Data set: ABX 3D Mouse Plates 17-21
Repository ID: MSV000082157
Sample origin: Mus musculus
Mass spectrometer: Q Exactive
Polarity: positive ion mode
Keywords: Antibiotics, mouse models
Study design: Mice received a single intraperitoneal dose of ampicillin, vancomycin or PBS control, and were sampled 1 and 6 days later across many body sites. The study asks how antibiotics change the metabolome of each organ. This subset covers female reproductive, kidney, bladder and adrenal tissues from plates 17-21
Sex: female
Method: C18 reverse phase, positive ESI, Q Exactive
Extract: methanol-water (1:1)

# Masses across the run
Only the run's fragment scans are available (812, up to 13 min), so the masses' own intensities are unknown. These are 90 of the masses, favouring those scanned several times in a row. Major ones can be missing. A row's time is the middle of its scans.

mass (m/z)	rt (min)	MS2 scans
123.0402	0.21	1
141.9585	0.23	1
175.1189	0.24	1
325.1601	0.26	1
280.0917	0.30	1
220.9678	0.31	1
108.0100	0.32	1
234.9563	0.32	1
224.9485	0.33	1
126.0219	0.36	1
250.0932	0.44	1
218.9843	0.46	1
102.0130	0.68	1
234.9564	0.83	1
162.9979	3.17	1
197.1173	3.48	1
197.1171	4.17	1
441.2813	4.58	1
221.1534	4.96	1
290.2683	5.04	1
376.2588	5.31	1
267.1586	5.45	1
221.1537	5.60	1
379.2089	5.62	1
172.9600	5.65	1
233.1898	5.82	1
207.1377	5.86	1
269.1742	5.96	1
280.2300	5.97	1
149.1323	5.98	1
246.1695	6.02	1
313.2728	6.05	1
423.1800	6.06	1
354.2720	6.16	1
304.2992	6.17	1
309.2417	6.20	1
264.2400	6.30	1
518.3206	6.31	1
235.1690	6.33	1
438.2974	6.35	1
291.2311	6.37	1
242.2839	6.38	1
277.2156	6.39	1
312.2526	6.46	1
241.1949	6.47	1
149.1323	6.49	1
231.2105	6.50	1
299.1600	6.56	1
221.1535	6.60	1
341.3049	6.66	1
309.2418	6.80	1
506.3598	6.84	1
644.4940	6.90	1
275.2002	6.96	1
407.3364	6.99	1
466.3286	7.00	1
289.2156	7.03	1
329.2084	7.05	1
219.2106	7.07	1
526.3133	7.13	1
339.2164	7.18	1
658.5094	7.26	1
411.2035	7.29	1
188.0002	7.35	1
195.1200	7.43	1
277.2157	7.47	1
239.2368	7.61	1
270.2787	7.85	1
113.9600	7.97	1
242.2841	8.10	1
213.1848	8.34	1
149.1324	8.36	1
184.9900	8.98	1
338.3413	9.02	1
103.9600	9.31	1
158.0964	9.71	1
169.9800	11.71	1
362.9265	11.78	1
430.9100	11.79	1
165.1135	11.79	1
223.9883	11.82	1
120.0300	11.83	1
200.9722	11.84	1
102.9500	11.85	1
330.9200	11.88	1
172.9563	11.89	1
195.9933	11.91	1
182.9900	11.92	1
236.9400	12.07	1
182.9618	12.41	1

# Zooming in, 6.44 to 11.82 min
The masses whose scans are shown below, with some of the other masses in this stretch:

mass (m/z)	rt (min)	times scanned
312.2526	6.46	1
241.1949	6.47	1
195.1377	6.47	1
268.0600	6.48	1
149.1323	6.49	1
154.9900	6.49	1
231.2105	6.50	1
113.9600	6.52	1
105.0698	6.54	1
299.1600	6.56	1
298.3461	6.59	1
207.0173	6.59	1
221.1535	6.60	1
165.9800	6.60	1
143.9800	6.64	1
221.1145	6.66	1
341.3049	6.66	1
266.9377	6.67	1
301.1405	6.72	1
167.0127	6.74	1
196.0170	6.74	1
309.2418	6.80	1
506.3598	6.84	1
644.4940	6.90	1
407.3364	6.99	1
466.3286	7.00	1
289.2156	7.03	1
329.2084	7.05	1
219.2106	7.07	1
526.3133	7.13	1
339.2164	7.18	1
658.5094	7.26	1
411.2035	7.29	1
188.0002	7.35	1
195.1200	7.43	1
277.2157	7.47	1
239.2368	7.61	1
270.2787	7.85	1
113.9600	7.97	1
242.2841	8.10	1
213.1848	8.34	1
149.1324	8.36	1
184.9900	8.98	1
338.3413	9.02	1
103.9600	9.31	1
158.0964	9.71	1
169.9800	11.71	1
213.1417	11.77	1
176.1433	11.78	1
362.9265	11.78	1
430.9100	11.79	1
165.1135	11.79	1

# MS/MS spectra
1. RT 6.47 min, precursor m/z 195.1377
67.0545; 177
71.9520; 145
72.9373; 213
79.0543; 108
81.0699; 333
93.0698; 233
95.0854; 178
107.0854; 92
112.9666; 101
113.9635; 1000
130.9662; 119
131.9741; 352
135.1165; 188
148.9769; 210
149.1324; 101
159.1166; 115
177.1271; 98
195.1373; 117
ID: C12H19O2+; most likely C12H18O2 as [M+H]+. No structure assigned. Some main peaks are unassigned, so the spectrum may be mixed.

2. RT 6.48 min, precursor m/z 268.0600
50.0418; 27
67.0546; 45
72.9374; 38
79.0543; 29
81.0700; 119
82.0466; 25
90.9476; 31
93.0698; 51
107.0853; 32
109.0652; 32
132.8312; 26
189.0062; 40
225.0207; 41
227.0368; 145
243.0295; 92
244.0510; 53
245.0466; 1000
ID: By mass alone: 81.0700 C6H9+.

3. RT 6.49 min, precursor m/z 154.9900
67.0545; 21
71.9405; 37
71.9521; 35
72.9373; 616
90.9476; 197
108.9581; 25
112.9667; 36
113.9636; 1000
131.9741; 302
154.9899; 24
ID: Likely inorganic or metal-containing ion.

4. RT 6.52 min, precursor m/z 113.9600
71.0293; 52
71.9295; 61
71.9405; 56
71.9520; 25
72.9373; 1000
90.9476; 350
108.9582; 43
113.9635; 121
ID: Likely inorganic or metal-containing ion.

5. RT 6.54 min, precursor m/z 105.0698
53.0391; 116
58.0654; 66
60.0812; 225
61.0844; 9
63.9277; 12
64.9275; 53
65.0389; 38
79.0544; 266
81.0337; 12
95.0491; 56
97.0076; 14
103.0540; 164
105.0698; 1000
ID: Ion formula C8H9+; adduct and structure open.

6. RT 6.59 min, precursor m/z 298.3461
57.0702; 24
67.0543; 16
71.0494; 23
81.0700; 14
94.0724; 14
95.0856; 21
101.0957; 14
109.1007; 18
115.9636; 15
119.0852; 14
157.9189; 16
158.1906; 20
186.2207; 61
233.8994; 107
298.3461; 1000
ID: Ion formula C20H44N+; adduct and structure open. A better scan would help confirm this.

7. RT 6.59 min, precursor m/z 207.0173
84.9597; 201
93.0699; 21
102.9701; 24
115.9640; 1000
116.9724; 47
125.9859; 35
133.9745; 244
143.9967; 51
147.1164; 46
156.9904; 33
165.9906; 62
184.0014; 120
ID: Likely inorganic or metal-containing ion.

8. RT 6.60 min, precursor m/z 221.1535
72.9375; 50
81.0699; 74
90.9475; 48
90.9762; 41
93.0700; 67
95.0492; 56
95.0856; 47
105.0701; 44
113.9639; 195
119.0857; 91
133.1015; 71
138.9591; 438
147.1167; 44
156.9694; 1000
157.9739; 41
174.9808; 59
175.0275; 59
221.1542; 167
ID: Tentative composition C14H21O2+. Some main peaks are unassigned, so the spectrum may be mixed.

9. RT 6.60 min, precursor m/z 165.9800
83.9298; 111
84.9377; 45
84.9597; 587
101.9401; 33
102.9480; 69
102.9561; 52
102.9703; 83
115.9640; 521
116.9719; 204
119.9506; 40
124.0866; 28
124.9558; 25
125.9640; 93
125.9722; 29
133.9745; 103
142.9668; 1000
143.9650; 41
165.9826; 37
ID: Likely inorganic or metal-containing ion.

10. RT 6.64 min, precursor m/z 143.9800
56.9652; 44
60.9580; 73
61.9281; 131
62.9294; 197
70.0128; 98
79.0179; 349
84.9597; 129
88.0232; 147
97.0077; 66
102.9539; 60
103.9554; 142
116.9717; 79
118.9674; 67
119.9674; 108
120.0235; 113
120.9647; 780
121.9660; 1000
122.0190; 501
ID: Likely inorganic or metal-containing ion.

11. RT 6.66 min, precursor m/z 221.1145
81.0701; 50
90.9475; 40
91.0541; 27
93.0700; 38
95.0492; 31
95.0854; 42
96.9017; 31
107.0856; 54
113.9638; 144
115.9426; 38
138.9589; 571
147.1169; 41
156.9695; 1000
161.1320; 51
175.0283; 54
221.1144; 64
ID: Likely inorganic or metal-containing ion. A better scan would help confirm this.

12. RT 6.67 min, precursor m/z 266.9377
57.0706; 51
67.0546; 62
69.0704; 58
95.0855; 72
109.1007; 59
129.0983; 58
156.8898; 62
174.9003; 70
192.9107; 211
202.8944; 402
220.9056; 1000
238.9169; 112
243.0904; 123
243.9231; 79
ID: Likely inorganic or metal-containing ion.

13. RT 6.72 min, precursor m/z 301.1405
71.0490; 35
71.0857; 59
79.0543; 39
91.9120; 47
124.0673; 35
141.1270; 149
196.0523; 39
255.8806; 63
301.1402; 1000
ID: Tentative composition C16H22NaO4+.
Chance of each structure for C16H22O4 [M+Na]+:
  2-[4-(4-methoxyphenyl)-2,2-dimethyloxan-4-yl]acetic acid, COc1ccc(C2(CC(=O)O)CCOC(C)(C)C2)cc1: 11%
  not listed: 89%
Annotated peaks:
  m/z 71.0490 C4H7O+
  m/z 71.0857 C5H11+
  m/z 79.0543 C6H7+
  m/z 141.1270 C9H17O+ loss of C7H5NaO3
  m/z 301.1402 C16H22NaO4+ (precursor)

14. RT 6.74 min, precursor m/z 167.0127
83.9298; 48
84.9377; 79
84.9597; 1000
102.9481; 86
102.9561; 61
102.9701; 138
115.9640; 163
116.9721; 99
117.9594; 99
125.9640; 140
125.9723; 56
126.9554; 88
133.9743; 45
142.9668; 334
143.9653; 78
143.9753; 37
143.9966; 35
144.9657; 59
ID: Likely inorganic or metal-containing ion.

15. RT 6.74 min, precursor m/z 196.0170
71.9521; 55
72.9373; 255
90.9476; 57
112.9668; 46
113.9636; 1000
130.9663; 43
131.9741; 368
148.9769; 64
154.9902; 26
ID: Likely inorganic or metal-containing ion.

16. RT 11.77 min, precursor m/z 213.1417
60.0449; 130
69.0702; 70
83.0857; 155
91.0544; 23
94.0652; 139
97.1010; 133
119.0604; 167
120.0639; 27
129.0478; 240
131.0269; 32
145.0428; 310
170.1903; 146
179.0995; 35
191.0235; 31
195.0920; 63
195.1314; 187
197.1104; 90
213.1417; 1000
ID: Precursor loses H2O to 195.1314. By mass alone: 97.1010 C7H13+, 94.0652 C6H8N+, 83.0857 C6H11+, 69.0702 C5H9+.

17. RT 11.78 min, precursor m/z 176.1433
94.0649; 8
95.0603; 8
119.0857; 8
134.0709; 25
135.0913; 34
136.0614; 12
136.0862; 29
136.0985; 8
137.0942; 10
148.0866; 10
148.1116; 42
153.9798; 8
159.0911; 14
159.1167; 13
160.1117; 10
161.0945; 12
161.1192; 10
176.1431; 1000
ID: Tentative composition C12H18N+.

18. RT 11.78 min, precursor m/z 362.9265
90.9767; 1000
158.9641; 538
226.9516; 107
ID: Likely salt cluster ion.

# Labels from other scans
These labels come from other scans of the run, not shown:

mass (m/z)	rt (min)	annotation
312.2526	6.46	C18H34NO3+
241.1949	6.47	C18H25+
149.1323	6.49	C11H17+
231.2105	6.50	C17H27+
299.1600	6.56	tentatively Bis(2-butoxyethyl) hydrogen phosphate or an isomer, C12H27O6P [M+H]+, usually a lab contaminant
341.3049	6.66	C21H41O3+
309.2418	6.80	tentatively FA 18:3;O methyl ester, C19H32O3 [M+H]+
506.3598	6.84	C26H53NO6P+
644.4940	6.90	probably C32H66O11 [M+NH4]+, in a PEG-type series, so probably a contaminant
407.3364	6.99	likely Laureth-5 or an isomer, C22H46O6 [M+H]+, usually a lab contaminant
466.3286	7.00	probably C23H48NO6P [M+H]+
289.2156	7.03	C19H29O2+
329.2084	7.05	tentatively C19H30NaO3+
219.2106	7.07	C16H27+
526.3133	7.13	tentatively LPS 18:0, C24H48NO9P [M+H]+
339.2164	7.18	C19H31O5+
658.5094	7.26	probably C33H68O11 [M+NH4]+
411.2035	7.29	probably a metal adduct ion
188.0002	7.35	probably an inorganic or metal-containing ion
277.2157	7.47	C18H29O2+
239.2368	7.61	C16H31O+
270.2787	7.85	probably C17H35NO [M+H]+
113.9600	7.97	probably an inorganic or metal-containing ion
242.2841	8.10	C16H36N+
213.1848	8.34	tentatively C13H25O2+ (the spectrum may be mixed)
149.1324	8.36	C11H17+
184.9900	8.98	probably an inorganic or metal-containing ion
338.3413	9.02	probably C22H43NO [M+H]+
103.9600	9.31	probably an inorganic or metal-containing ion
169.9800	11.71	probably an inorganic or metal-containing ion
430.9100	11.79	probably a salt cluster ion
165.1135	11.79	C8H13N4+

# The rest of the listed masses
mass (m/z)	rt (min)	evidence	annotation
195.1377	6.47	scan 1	probably C12H18O2 [M+H]+ (the spectrum may be mixed)
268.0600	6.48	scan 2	unlabelled
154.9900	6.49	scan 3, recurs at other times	probably an inorganic or metal-containing ion (perhaps background, or a peak's tail)
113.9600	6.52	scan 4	probably an inorganic or metal-containing ion
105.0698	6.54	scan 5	probably C8H9+
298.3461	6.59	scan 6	probably C20H44N+
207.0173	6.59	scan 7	probably an inorganic or metal-containing ion
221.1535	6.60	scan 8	tentatively C14H21O2+ (the spectrum may be mixed)
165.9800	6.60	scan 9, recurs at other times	probably an inorganic or metal-containing ion (perhaps background, or a peak's tail)
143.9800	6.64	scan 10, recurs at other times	probably an inorganic or metal-containing ion (perhaps background, or a peak's tail)
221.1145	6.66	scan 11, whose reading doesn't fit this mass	unlabelled
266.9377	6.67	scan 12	probably an inorganic or metal-containing ion
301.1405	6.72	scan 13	tentatively C16H22NaO4+
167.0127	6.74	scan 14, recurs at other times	probably an inorganic or metal-containing ion (perhaps background, or a peak's tail)
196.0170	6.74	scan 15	probably an inorganic or metal-containing ion
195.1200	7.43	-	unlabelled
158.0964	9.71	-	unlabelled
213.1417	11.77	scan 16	unlabelled
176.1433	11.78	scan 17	tentatively C12H18N+
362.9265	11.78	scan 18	probably a salt cluster ion